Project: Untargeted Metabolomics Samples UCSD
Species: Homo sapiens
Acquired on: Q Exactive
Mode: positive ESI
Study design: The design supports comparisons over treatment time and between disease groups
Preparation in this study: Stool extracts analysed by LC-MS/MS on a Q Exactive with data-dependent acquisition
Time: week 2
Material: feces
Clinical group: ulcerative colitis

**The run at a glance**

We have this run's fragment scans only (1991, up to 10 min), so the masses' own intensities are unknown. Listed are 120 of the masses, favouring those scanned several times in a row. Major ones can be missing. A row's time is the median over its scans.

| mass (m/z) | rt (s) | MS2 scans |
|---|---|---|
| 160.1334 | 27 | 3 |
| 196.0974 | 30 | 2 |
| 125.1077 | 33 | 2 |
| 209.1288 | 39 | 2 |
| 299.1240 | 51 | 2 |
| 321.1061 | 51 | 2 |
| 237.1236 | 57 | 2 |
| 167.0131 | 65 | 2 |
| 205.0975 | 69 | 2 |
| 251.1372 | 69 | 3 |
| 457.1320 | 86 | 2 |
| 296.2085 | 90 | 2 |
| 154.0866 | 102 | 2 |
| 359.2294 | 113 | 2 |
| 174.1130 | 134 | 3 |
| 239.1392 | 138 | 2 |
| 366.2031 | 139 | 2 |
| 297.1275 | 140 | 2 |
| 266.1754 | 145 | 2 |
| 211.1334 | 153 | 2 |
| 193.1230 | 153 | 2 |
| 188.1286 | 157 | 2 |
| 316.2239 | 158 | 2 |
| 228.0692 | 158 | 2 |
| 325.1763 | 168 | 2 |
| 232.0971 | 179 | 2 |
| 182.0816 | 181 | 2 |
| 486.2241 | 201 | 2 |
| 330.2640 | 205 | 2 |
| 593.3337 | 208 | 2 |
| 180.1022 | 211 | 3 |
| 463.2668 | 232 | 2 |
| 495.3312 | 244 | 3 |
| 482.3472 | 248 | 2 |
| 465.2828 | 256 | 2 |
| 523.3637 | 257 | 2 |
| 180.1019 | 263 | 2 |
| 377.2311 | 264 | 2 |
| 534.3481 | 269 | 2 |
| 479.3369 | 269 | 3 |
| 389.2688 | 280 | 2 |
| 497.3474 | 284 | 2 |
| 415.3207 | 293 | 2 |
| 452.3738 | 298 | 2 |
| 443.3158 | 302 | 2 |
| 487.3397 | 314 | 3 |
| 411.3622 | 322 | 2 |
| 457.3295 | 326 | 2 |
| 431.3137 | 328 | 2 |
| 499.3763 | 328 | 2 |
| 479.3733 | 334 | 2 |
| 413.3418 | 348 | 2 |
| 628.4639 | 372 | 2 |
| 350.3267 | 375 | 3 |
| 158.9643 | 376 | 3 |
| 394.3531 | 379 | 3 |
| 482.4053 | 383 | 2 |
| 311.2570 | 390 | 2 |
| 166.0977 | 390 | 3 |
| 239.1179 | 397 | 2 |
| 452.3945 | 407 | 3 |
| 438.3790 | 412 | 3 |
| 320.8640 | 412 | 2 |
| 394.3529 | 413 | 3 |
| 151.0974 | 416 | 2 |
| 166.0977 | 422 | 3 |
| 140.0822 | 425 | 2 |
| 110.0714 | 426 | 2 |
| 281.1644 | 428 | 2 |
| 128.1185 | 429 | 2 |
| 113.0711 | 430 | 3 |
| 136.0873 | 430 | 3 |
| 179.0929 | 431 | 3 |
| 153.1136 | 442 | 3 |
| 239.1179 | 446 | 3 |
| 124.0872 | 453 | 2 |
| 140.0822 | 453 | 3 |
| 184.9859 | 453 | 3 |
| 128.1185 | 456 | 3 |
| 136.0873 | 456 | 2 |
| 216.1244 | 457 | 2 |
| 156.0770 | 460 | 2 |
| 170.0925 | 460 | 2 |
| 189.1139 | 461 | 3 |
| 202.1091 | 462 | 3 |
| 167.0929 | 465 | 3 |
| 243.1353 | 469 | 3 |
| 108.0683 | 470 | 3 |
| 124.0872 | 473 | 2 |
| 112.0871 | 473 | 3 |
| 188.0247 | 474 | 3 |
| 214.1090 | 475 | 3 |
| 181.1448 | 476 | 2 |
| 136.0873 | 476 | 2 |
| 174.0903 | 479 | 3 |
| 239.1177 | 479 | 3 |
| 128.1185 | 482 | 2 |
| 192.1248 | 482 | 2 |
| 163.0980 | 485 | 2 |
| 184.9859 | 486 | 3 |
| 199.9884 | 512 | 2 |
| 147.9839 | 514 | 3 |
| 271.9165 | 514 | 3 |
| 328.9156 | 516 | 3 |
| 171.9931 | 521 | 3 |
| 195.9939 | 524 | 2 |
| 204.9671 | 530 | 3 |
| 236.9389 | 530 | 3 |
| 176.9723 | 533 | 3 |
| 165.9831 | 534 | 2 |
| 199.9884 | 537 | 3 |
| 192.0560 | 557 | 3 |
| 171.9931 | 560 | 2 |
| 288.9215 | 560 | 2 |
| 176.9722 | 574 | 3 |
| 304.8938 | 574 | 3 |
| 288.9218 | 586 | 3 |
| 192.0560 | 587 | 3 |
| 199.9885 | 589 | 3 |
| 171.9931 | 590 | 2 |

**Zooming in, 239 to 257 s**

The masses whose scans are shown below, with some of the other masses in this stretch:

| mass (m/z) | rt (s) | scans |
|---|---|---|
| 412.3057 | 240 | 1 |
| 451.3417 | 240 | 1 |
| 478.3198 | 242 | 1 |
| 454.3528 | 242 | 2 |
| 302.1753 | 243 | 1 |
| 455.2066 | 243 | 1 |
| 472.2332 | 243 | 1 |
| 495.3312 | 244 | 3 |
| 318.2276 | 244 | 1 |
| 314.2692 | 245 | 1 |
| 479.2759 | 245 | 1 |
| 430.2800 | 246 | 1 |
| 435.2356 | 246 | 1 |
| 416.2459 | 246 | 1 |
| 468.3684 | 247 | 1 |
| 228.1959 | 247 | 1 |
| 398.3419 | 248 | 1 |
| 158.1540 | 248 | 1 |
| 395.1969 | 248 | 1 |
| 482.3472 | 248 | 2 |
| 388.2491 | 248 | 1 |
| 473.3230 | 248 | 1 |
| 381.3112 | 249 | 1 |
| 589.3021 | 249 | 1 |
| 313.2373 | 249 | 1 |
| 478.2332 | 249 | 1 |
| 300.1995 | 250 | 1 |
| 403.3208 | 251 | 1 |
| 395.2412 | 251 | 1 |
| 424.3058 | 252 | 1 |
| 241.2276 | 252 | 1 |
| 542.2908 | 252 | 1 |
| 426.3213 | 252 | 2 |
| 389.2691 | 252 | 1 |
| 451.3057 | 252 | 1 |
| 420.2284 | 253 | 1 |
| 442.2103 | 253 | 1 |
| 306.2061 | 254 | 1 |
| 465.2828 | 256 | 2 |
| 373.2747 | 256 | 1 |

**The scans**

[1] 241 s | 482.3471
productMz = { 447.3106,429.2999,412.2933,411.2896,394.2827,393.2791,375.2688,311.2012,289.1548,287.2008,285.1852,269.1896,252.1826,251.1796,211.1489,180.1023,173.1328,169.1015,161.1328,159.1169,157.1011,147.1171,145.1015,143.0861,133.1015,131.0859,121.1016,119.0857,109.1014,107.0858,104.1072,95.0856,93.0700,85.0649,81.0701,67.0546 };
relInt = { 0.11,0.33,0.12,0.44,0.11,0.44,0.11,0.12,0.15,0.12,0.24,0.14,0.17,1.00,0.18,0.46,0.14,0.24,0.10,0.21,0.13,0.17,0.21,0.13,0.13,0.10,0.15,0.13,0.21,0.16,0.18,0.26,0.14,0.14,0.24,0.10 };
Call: Composition C27H48NO6+; not identified further.
Annotated peaks:
- m/z 67.0546 C5H7+
- m/z 81.0701 C6H9+
- m/z 85.0649 C5H9O+
- m/z 93.0700 C7H9+
- m/z 95.0856 C7H11+
- m/z 107.0858 C8H11+
- m/z 109.1014 C8H13+
- m/z 119.0857 C9H11+
- m/z 121.1016 C9H13+
- m/z 131.0859 C10H11+
- m/z 133.1015 C10H13+
- m/z 143.0861 C11H11+
- m/z 145.1015 C11H13+
- m/z 147.1171 C11H15+
- m/z 157.1011 C12H13+
- m/z 159.1169 C12H15+
- m/z 161.1328 C12H17+
- m/z 169.1015 C13H13+
- m/z 173.1328 C13H17+
- m/z 180.1023 C10H14NO2+
- m/z 211.1489 C16H19+
- m/z 251.1796 C19H23+
- m/z 393.2791 C27H37O2+
- m/z 411.2896 C27H39O3+
- m/z 429.2999 C27H41O4+
- m/z 447.3106 C27H43O5+

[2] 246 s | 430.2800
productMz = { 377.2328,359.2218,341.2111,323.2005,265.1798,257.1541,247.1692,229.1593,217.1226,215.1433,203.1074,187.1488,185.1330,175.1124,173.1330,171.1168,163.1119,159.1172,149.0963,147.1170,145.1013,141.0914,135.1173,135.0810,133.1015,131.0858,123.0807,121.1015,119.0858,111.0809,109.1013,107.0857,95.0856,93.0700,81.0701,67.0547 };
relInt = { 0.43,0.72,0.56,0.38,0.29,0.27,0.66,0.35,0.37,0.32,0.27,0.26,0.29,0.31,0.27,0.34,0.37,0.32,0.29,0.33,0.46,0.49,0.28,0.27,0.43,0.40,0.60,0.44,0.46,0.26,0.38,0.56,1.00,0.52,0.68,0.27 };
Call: Ion C22H40NO7+, likely [M+NH4]+ of C22H36O7; structure open.
Annotated peaks:
- m/z 67.0547 C5H7+
- m/z 81.0701 C6H9+
- m/z 93.0700 C7H9+
- m/z 95.0856 C7H11+
- m/z 107.0857 C8H11+
- m/z 109.1013 C8H13+
- m/z 111.0809 C7H11O+
- m/z 119.0858 C9H11+
- m/z 121.1015 C9H13+
- m/z 123.0807 C8H11O+
- m/z 131.0858 C10H11+
- m/z 133.1015 C10H13+
- m/z 135.0810 C9H11O+
- m/z 135.1173 C10H15+
- m/z 141.0914 C8H13O2+
- m/z 145.1013 C11H13+
- m/z 147.1170 C11H15+
- m/z 149.0963 C10H13O+
- m/z 159.1172 C12H15+
- m/z 163.1119 C11H15O+
- m/z 171.1168 C13H15+
- m/z 173.1330 C13H17+
- m/z 175.1124 C12H15O+
- m/z 185.1330 C14H17+
- m/z 187.1488 C14H19+
- m/z 203.1074 C13H15O2+
- m/z 215.1433 C15H19O+
- m/z 217.1226 C14H17O2+
- m/z 229.1593 C16H21O+
- m/z 265.1798 C16H25O3+
- m/z 341.2111 C22H29O3+
- m/z 359.2218 C22H31O4+
- m/z 377.2328 C22H33O5+

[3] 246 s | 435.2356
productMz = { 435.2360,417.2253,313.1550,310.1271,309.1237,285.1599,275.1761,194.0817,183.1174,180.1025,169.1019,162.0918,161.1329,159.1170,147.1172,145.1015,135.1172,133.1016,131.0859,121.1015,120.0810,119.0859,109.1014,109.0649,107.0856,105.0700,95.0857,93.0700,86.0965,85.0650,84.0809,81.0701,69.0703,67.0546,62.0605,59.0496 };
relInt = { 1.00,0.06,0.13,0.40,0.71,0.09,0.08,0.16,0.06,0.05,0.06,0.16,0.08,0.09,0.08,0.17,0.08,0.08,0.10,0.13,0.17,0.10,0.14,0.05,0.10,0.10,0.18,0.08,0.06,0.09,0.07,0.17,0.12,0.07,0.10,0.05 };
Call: Comes out with scan 2, and the two masses fit one molecule, C22H36O7, as [M+NH4]+ there and [M+Na]+ here. Without that clue: Low-mass fragments fit 169.1019 C13H13+, 161.1329 C12H17+, 159.1170 C12H15+, 147.1172 C11H15+, 145.1015 C11H13+, 135.1172 C10H15+, 133.1016 C10H13+, 131.0859 C10H11+, 121.1015 C9H13+, 120.0810 C8H10N+, 119.0859 C9H11+, 109.1014 C8H13+, 109.0649 C7H9O+, 107.0856 C8H11+, 105.0700 C8H9+, 95.0857 C7H11+, 93.0700 C7H9+, 86.0965 C5H12N+, 85.0650 C5H9O+, 84.0809 C5H10N+, 81.0701 C6H9+, 69.0703 C5H9+, 67.0546 C5H7+, 62.0605 C2H8NO+, 59.0496 C3H7O+. Possible markers: 120.0810 (phenylalanine immonium).

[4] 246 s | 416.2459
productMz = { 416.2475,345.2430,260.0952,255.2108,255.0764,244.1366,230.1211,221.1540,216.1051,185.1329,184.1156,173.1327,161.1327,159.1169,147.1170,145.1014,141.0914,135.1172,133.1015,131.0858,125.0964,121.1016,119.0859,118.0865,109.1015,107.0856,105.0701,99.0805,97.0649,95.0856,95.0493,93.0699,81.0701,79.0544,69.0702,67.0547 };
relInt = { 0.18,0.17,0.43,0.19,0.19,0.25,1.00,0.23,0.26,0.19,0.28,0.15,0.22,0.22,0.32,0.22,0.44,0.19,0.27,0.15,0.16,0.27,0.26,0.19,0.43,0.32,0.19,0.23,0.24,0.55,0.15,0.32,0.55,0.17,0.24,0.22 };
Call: Tentative formulas, best first: C21H38NO5S+, score 0.64. Top candidate: [M+H]+ of C21H37NO5S. Under C21H38NO5S+: fragments: 260.0952 C11H18NO4S+, 255.2108 C19H27+, 244.1366 C12H22NO2S+, 230.1211 C11H20NO2S+, 221.1540 C14H21O2+, 216.1051 C10H18NO2S+, 185.1329 C14H17+, 184.1156 C10H18NS+, 173.1327 C13H17+, 161.1327 C12H17+, 159.1169 C12H15+, 147.1170 C11H15+, 145.1014 C11H13+, 141.0914 C8H13O2+, 135.1172 C10H15+, 133.1015 C10H13+, 131.0858 C10H11+, 125.0964 C8H13O+, 121.1016 C9H13+, 119.0859 C9H11+, 118.0865 C5H12NO2+, 109.1015 C8H13+, 107.0856 C8H11+, 105.0701 C8H9+, 99.0805 C6H11O+, 97.0649 C6H9O+, 95.0856 C7H11+, 95.0493 C6H7O+, 93.0699 C7H9+, 81.0701 C6H9+, 79.0544 C6H7+, 69.0702 C5H9+, 67.0547 C5H7+.

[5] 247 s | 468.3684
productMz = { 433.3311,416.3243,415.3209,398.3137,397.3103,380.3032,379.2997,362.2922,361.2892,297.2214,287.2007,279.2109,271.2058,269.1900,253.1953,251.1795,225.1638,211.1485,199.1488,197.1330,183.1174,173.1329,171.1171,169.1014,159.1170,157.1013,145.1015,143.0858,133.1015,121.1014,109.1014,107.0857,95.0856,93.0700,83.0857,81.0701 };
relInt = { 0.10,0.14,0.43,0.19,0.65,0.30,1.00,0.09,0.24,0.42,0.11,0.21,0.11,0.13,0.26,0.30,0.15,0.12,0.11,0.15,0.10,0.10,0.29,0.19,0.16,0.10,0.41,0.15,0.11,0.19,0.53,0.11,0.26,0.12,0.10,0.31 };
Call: Ion C27H50NO5+, likely [M+NH4]+ of C27H46O5; structure open.
Annotated peaks:
- m/z 81.0701 C6H9+
- m/z 83.0857 C6H11+
- m/z 93.0700 C7H9+
- m/z 95.0856 C7H11+
- m/z 107.0857 C8H11+
- m/z 109.1014 C8H13+
- m/z 121.1014 C9H13+
- m/z 133.1015 C10H13+
- m/z 143.0858 C11H11+
- m/z 145.1015 C11H13+
- m/z 157.1013 C12H13+
- m/z 159.1170 C12H15+
- m/z 169.1014 C13H13+
- m/z 171.1171 C13H15+
- m/z 173.1329 C13H17+
- m/z 183.1174 C14H15+
- m/z 197.1330 C15H17+
- m/z 199.1488 C15H19+
- m/z 211.1485 C16H19+
- m/z 225.1638 C17H21+
- m/z 251.1795 C19H23+
- m/z 253.1953 C19H25+
- m/z 379.2997 C27H39O+
- m/z 397.3103 C27H41O2+
- m/z 415.3209 C27H43O3+
- m/z 433.3311 C27H45O4+

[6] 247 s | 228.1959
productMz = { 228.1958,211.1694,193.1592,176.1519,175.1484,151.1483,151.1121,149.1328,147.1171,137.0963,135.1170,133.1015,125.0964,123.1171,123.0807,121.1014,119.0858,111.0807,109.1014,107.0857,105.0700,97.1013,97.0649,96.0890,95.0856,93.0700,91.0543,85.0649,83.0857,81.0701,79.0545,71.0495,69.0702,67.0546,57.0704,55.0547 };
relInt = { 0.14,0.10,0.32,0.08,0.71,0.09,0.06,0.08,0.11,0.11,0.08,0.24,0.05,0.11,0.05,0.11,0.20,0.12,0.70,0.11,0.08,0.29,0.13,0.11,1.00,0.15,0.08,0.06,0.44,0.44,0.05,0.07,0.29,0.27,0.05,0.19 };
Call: Composition C13H26NO2+; not identified further. Class: Fatty Acyls.
Annotated peaks:
- m/z 55.0547 C4H7+
- m/z 57.0704 C4H9+
- m/z 67.0546 C5H7+
- m/z 69.0702 C5H9+
- m/z 71.0495 C4H7O+
- m/z 79.0545 C6H7+
- m/z 81.0701 C6H9+
- m/z 83.0857 C6H11+
- m/z 85.0649 C5H9O+
- m/z 91.0543 C7H7+
- m/z 93.0700 C7H9+
- m/z 95.0856 C7H11+
- m/z 97.0649 C6H9O+
- m/z 97.1013 C7H13+
- m/z 105.0700 C8H9+
- m/z 107.0857 C8H11+
- m/z 109.1014 C8H13+
- m/z 111.0807 C7H11O+
- m/z 119.0858 C9H11+
- m/z 121.1014 C9H13+
- m/z 123.0807 C8H11O+
- m/z 123.1171 C9H15+
- m/z 125.0964 C8H13O+
- m/z 133.1015 C10H13+
- m/z 135.1170 C10H15+
- m/z 147.1171 C11H15+
- m/z 149.1328 C11H17+
- m/z 151.1121 C10H15O+
- m/z 151.1483 C11H19+
- m/z 175.1484 C13H19+
- m/z 193.1592 C13H21O+
- m/z 211.1694 C13H23O2+
- m/z 228.1958 C13H26NO2+ precursor

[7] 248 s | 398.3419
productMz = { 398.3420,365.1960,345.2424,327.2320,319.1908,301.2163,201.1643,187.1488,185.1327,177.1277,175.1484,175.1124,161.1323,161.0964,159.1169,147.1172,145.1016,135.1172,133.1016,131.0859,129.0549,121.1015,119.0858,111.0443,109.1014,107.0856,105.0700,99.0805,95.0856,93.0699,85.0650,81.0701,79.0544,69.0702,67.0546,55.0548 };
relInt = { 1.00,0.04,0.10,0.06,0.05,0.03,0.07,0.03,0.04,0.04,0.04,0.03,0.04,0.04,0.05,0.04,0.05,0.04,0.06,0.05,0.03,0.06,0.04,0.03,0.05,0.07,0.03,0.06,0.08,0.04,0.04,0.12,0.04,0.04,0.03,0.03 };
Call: Composition C27H44NO+; not identified further.
Annotated peaks:
- m/z 55.0548 C4H7+
- m/z 67.0546 C5H7+
- m/z 69.0702 C5H9+
- m/z 79.0544 C6H7+
- m/z 81.0701 C6H9+
- m/z 85.0650 C5H9O+
- m/z 93.0699 C7H9+
- m/z 95.0856 C7H11+
- m/z 99.0805 C6H11O+
- m/z 105.0700 C8H9+
- m/z 107.0856 C8H11+
- m/z 109.1014 C8H13+
- m/z 119.0858 C9H11+
- m/z 121.1015 C9H13+
- m/z 131.0859 C10H11+
- m/z 133.1016 C10H13+
- m/z 135.1172 C10H15+
- m/z 145.1016 C11H13+
- m/z 147.1172 C11H15+
- m/z 159.1169 C12H15+
- m/z 161.0964 C11H13O+
- m/z 161.1323 C12H17+
- m/z 175.1124 C12H15O+
- m/z 175.1484 C13H19+
- m/z 177.1277 C12H17O+
- m/z 185.1327 C14H17+
- m/z 187.1488 C14H19+
- m/z 201.1643 C15H21+
- m/z 398.3420 C27H44NO+ precursor

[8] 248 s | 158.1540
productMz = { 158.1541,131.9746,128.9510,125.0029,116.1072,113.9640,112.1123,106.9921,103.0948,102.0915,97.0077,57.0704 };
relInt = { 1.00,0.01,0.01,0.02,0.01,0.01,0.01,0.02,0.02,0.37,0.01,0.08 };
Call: Ion C9H20NO+, likely [M+H]+ of C9H19NO; structure open.
Annotated peaks:
- m/z 57.0704 C4H9+
- m/z 102.0915 C5H12NO+
- m/z 158.1541 C9H20NO+ precursor

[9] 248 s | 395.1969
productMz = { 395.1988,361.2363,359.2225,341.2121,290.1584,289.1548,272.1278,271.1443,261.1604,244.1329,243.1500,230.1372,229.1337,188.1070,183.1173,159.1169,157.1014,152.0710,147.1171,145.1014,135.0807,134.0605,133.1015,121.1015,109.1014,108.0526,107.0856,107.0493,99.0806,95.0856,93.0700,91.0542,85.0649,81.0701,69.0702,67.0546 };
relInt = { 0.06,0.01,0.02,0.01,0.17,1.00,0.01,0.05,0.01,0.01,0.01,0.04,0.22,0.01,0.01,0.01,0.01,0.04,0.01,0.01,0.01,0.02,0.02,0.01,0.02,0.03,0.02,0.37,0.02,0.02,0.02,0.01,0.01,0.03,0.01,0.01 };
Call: Ion C23H27N2O4+, likely [M+H]+ of C23H26N2O4; structure open.
Annotated peaks:
- m/z 107.0493 C7H7O+
- m/z 152.0710 C8H10NO2+
- m/z 229.1337 C14H17N2O+
- m/z 271.1443 C16H19N2O2+
- m/z 289.1548 C16H21N2O3+
- m/z 395.1988 C23H27N2O4+ precursor

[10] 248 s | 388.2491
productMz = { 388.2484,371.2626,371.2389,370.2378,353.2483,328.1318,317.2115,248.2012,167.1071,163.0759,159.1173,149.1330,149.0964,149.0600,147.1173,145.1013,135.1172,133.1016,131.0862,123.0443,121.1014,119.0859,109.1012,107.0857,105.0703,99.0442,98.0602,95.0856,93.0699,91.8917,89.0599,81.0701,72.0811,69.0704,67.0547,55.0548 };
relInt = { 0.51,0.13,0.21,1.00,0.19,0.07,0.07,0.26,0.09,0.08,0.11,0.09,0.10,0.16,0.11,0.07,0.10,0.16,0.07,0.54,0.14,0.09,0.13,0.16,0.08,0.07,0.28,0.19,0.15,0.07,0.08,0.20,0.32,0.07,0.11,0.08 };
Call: Ion C23H34NO4+, likely [M+H]+ of C23H33NO4; structure open.
Annotated peaks:
- m/z 55.0548 C4H7+
- m/z 67.0547 C5H7+
- m/z 69.0704 C5H9+
- m/z 72.0811 C4H10N+
- m/z 81.0701 C6H9+
- m/z 93.0699 C7H9+
- m/z 95.0856 C7H11+
- m/z 98.0602 C5H8NO+
- m/z 99.0442 C5H7O2+
- m/z 105.0703 C8H9+
- m/z 107.0857 C8H11+
- m/z 109.1012 C8H13+
- m/z 119.0859 C9H11+
- m/z 121.1014 C9H13+
- m/z 123.0443 C7H7O2+
- m/z 131.0862 C10H11+
- m/z 133.1016 C10H13+
- m/z 135.1172 C10H15+
- m/z 145.1013 C11H13+
- m/z 147.1173 C11H15+
- m/z 149.0600 C9H9O2+
- m/z 149.0964 C10H13O+
- m/z 149.1330 C11H17+
- m/z 159.1173 C12H15+
- m/z 163.0759 C10H11O2+
- m/z 167.1071 C10H15O2+
- m/z 248.2012 C16H26NO+
- m/z 317.2115 C20H29O3+
- m/z 370.2378 C23H32NO3+
- m/z 388.2484 C23H34NO4+ precursor

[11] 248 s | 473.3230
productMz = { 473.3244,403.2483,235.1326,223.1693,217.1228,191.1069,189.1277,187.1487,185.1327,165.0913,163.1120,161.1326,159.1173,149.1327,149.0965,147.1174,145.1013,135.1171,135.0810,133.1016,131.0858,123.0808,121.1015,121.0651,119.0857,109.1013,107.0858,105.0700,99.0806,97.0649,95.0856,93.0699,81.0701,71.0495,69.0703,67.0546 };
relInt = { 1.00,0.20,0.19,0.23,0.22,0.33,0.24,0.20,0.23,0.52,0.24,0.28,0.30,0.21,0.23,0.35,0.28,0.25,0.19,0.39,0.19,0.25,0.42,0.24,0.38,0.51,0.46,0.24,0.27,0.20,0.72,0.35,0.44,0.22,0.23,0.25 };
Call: Appears at about the same time as scan 5, and together they fit one molecule, C27H46O5, as [M+NH4]+ there and [M+Na]+ here. So this ion is probably C27H46NaO5+.
Annotated peaks:
- m/z 67.0546 C5H7+
- m/z 69.0703 C5H9+
- m/z 71.0495 C4H7O+
- m/z 81.0701 C6H9+
- m/z 93.0699 C7H9+
- m/z 95.0856 C7H11+
- m/z 97.0649 C6H9O+
- m/z 99.0806 C6H11O+
- m/z 105.0700 C8H9+
- m/z 107.0858 C8H11+
- m/z 109.1013 C8H13+
- m/z 119.0857 C9H11+
- m/z 121.0651 C8H9O+
- m/z 121.1015 C9H13+
- m/z 123.0808 C8H11O+
- m/z 131.0858 C10H11+
- m/z 133.1016 C10H13+
- m/z 135.0810 C9H11O+
- m/z 135.1171 C10H15+
- m/z 145.1013 C11H13+
- m/z 147.1174 C11H15+
- m/z 149.0965 C10H13O+
- m/z 149.1327 C11H17+
- m/z 159.1173 C12H15+
- m/z 161.1326 C12H17+
- m/z 163.1120 C11H15O+
- m/z 165.0913 C10H13O2+
- m/z 185.1327 C14H17+
- m/z 187.1487 C14H19+
- m/z 189.1277 C13H17O+
- m/z 191.1069 C12H15O2+
- m/z 217.1228 C14H17O2+
- m/z 223.1693 C14H23O2+
- m/z 235.1326 C14H19O3+
- m/z 473.3244 C27H46NaO5+ precursor

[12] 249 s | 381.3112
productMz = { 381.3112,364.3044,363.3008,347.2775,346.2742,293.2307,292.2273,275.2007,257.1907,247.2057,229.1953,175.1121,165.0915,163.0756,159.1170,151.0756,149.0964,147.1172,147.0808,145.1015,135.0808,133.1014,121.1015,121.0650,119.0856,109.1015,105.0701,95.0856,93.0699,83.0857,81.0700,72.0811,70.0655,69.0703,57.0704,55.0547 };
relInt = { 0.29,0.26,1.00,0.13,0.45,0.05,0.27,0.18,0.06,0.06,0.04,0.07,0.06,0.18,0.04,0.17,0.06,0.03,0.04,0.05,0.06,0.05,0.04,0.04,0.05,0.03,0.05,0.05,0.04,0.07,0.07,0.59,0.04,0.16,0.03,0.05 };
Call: Ion C22H41N2O3+, likely [M+H]+ of C22H40N2O3; structure open.
Annotated peaks:
- m/z 55.0547 C4H7+
- m/z 69.0703 C5H9+
- m/z 72.0811 C4H10N+
- m/z 81.0700 C6H9+
- m/z 83.0857 C6H11+
- m/z 95.0856 C7H11+
- m/z 105.0701 C8H9+
- m/z 119.0856 C9H11+
- m/z 121.0650 C8H9O+
- m/z 133.1014 C10H13+
- m/z 135.0808 C9H11O+
- m/z 145.1015 C11H13+
- m/z 147.0808 C10H11O+
- m/z 149.0964 C10H13O+
- m/z 151.0756 C9H11O2+
- m/z 163.0756 C10H11O2+
- m/z 165.0915 C10H13O2+
- m/z 175.1121 C12H15O+
- m/z 247.2057 C17H27O+
- m/z 292.2273 C18H30NO2+
- m/z 346.2742 C22H36NO2+
- m/z 363.3008 C22H39N2O2+
- m/z 381.3112 C22H41N2O3+ precursor

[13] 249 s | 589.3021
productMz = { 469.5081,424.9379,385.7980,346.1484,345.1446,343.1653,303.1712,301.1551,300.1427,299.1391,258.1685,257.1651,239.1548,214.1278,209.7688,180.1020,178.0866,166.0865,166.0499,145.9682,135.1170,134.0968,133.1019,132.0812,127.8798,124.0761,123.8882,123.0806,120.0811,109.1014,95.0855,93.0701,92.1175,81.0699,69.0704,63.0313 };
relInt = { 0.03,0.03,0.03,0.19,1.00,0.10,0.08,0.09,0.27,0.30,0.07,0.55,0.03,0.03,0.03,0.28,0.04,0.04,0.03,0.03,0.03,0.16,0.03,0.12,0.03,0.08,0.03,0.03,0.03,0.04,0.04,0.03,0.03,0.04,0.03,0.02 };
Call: Ion C33H41N4O6+, likely [M+H]+ of C33H40N4O6; structure open.
Chance of each structure for C33H40N4O6 [M+H]+:
- C=CC1=C(C)C(=O)NC1Cc1[nH]c(Cc2[nH]c3c(c2C)C(=O)CC3=C2NC(C(=O)O)C(C)C2CCC(=O)O)c(CC)c1C, p=33%
- C=CC1=C(C)C(=O)NC1Cc1[nH]c(Cc2[nH]c3c(c2C)C(=O)CC3=C2NC(CC(=O)O)C(C)C2CC(=O)O)c(CC)c1C, p=8%
- CC=C1C(Cc2[nH]c(Cc3[nH]c(CC4=NC(=O)C(CC)=C4C)c(C)c3CCC(=O)O)c(CCC(=O)O)c2C)=NC(=O)C1C, p=6%
- something else, p=53%
Annotated peaks:
- m/z 81.0699 C6H9+
- m/z 95.0855 C7H11+
- m/z 124.0761 C7H10NO+
- m/z 132.0812 C9H10N+
- m/z 134.0968 C9H12N+
- m/z 166.0865 C9H12NO2+
- m/z 178.0866 C10H12NO2+
- m/z 180.1020 C10H14NO2+
- m/z 257.1651 C16H21N2O+
- m/z 299.1391 C17H19N2O3+
- m/z 300.1427 C12H20N4O5+•
- m/z 301.1551 C17H21N2O3+
- m/z 303.1712 C17H23N2O3+
- m/z 343.1653 C19H23N2O4+
- m/z 345.1446 C18H21N2O5+

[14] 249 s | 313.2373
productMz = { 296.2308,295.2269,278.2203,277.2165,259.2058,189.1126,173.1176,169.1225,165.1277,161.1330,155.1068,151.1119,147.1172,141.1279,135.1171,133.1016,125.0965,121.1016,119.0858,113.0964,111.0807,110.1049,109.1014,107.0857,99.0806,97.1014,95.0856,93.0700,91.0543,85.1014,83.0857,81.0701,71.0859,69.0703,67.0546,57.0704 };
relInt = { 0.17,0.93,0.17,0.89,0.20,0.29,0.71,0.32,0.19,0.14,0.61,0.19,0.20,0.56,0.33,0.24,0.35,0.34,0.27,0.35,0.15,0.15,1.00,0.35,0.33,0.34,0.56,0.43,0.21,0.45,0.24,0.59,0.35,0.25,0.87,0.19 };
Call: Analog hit: FA 18:2;O | [M+H]+ | delta +15.9949 | +O. Likely C18H32O4, observed as [M+H]+. The scaffold is a hypothesis.
Annotated peaks:
- m/z 57.0704 C4H9+
- m/z 67.0546 C5H7+
- m/z 69.0703 C5H9+
- m/z 71.0859 C5H11+
- m/z 81.0701 C6H9+
- m/z 83.0857 C6H11+
- m/z 85.1014 C6H13+
- m/z 91.0543 C7H7+
- m/z 93.0700 C7H9+
- m/z 95.0856 C7H11+
- m/z 97.1014 C7H13+
- m/z 99.0806 C6H11O+
- m/z 107.0857 C8H11+
- m/z 109.1014 C8H13+
- m/z 111.0807 C7H11O+
- m/z 113.0964 C7H13O+
- m/z 119.0858 C9H11+
- m/z 121.1016 C9H13+
- m/z 125.0965 C8H13O+
- m/z 133.1016 C10H13+
- m/z 135.1171 C10H15+
- m/z 147.1172 C11H15+
- m/z 151.1119 C10H15O+
- m/z 155.1068 C9H15O2+
- m/z 161.1330 C12H17+
- m/z 165.1277 C11H17O+
- m/z 169.1225 C10H17O2+
- m/z 189.1126 C9H17O4+
- m/z 259.2058 C18H27O+
- m/z 277.2165 C18H29O2+
- m/z 295.2269 C18H31O3+

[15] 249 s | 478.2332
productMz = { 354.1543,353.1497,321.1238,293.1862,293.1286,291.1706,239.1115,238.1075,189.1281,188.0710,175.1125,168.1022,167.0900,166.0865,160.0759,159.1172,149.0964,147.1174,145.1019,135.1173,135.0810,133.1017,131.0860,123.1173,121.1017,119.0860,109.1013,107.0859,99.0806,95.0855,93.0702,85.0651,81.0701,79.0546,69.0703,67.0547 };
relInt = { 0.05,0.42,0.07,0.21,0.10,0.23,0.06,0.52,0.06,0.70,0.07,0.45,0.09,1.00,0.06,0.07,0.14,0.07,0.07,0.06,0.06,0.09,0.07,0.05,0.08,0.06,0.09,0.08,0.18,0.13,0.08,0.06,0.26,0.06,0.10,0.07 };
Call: Tentative formulas, best first: C27H32N3O5+, score 0.08. Low-mass fragments fit 159.1172 C12H15+, 149.0964 C10H13O+, 147.1174 C11H15+, 145.1019 C11H13+, 135.1173 C10H15+, 135.0810 C9H11O+, 133.1017 C10H13+, 131.0860 C10H11+, 123.1173 C9H15+, 121.1017 C9H13+, 119.0860 C9H11+, 109.1013 C8H13+, 107.0859 C8H11+, 99.0806 C6H11O+, 95.0855 C7H11+, 93.0702 C7H9+, 85.0651 C5H9O+, 81.0701 C6H9+, 79.0546 C6H7+, 69.0703 C5H9+, 67.0547 C5H7+.

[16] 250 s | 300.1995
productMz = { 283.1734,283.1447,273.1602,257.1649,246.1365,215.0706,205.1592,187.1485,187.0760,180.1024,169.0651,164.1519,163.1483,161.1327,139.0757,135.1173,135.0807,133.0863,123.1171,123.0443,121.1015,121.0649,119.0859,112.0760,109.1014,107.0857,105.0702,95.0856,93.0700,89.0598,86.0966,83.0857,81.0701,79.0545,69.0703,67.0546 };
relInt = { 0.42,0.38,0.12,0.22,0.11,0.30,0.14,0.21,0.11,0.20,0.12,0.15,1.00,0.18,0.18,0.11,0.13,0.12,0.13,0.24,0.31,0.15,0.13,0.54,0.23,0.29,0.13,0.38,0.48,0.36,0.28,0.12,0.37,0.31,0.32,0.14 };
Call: Ion formula probably C16H30NO2S+. This scan alone may not settle the call.
Annotated peaks:
- m/z 67.0546 C5H7+
- m/z 69.0703 C5H9+
- m/z 79.0545 C6H7+
- m/z 81.0701 C6H9+
- m/z 83.0857 C6H11+
- m/z 86.0966 C5H12N+
- m/z 93.0700 C7H9+
- m/z 95.0856 C7H11+
- m/z 105.0702 C8H9+
- m/z 107.0857 C8H11+
- m/z 109.1014 C8H13+
- m/z 112.0760 C6H10NO+
- m/z 119.0859 C9H11+
- m/z 121.0649 C8H9O+
- m/z 121.1015 C9H13+
- m/z 123.0443 C7H7O2+
- m/z 123.1171 C9H15+
- m/z 135.0807 C9H11O+
- m/z 135.1173 C10H15+
- m/z 139.0757 C8H11O2+
- m/z 161.1327 C12H17+
- m/z 163.1483 C12H19+
- m/z 180.1024 C10H14NO2+
- m/z 187.1485 C14H19+
- m/z 205.1592 C14H21O+
- m/z 283.1734 C16H27O2S+

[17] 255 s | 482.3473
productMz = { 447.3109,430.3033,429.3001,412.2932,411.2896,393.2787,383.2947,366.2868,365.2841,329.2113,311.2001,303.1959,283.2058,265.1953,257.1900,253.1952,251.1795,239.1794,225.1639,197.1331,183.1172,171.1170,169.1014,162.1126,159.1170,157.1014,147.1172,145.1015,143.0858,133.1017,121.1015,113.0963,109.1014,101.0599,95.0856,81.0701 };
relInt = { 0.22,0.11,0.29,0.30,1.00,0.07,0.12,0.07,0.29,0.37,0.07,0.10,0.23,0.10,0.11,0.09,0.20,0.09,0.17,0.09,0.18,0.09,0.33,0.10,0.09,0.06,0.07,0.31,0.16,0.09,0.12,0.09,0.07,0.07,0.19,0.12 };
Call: Ion C27H48NO6+, likely [M+NH4]+ of C27H44O6; structure open. Class: Steroids and steroid derivatives.
Chance of each structure for C27H44O6 [M+NH4]+:
- Ecdysone, CC(C(O)CCC(C)(C)O)C1CCC2(O)C3=CC(=O)C4CC(O)C(O)CC4(C)C3CCC12C, p=15%
- Ponasterone A, CC(C)CCC(O)C(C)(O)C1CCC2(O)C3=CC(=O)C4CC(O)C(O)CC4(C)C3CCC12C, p=8%
- CC(=CCCC(C)C1CCC2C3C(O)CC4CC(O)CC(O)C4(C)C3CC(O)C12C)C(=O)O, p=3%
- something else, p=74%
Annotated peaks:
- m/z 81.0701 C6H9+
- m/z 95.0856 C7H11+
- m/z 101.0599 C5H9O2+
- m/z 109.1014 C8H13+
- m/z 113.0963 C7H13O+
- m/z 121.1015 C9H13+
- m/z 133.1017 C10H13+
- m/z 143.0858 C11H11+
- m/z 145.1015 C11H13+
- m/z 147.1172 C11H15+
- m/z 157.1014 C12H13+
- m/z 159.1170 C12H15+
- m/z 162.1126 C7H16NO3+
- m/z 169.1014 C13H13+
- m/z 171.1170 C13H15+
- m/z 183.1172 C14H15+
- m/z 197.1331 C15H17+
- m/z 225.1639 C17H21+
- m/z 239.1794 C18H23+
- m/z 251.1795 C19H23+
- m/z 253.1952 C19H25+
- m/z 257.1900 C18H25O+
- m/z 265.1953 C20H25+
- m/z 365.2841 C26H37O+
- m/z 383.2947 C26H39O2+
- m/z 393.2787 C27H37O2+
- m/z 411.2896 C27H39O3+
- m/z 429.3001 C27H41O4+
- m/z 447.3109 C27H43O5+

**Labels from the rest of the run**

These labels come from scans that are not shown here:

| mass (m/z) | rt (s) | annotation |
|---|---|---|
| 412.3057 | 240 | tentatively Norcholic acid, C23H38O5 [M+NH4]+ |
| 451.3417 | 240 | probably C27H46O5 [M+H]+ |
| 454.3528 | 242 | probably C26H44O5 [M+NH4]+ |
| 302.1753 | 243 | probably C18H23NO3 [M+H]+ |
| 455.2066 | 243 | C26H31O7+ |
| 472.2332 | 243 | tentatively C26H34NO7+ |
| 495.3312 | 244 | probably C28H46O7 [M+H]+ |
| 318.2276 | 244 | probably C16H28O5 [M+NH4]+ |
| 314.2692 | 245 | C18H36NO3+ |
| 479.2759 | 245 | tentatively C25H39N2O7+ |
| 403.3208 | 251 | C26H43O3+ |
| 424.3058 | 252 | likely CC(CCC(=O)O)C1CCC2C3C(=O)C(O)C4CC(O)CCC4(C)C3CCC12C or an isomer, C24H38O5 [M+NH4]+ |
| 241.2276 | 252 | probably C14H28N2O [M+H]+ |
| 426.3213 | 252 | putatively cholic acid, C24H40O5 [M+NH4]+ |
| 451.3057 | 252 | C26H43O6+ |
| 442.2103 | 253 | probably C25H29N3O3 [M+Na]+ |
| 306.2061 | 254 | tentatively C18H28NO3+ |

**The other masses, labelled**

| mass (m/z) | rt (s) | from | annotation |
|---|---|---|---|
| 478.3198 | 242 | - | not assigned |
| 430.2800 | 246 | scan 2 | probably C22H36O7 [M+NH4]+ |
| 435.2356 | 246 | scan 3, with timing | probably [M+Na]+ of the molecule that gives 430.2800 (C22H36O7) |
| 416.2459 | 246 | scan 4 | not assigned |
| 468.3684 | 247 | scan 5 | probably C27H46O5 [M+NH4]+ |
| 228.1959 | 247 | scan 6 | C13H26NO2+ |
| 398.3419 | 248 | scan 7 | C27H44NO+ |
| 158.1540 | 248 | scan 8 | probably C9H19NO [M+H]+ |
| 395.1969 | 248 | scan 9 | probably C23H26N2O4 [M+H]+ |
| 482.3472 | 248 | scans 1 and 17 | probably C27H44O6 [M+NH4]+ |
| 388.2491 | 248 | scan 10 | probably C23H33NO4 [M+H]+ |
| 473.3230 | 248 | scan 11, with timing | probably [M+Na]+ of the molecule that gives 468.3684 (C27H46O5) |
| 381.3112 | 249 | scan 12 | probably C22H40N2O3 [M+H]+ |
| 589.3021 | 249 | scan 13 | probably C33H40N4O6 [M+H]+ |
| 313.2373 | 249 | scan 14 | probably C18H32O4 [M+H]+ |
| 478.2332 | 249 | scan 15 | not assigned |
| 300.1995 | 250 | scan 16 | tentatively C16H30NO2S+ |
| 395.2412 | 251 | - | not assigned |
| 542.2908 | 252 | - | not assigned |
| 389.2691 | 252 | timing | probably [M+H-H2O]+ of the molecule that gives 424.3058 (C24H38O5) |
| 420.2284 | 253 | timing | probably [M+H]+ of the molecule that gives 442.2103 (C25H29N3O3) |
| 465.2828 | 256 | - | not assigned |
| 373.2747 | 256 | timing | probably [M+H-2H2O]+ of the molecule that gives 426.3213 (putatively cholic acid) |

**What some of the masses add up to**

- At 246 s, 2 masses probably come from one molecule, C22H36O7: 430.2800 [M+NH4]+ and 435.2356 [M+Na]+.
- At 247 s, 2 masses probably come from one molecule, C27H46O5: 468.3684 [M+NH4]+ and 473.3230 [M+Na]+.
- At 252 s, 2 masses probably come from one molecule, likely CC(CCC(=O)O)C1CCC2C3C(=O)C(O)C4CC(O)CCC4(C)C3CCC12C or an isomer (C24H38O5): 424.3058 [M+NH4]+ and 389.2691 [M+H-H2O]+.
- At 252 s, 2 masses probably come from one molecule, putatively cholic acid (C24H40O5): 426.3213 [M+NH4]+ and 373.2747 [M+H-2H2O]+.
- At 253 s, 2 masses probably come from one molecule, C25H29N3O3: 442.2103 [M+Na]+ and 420.2284 [M+H]+.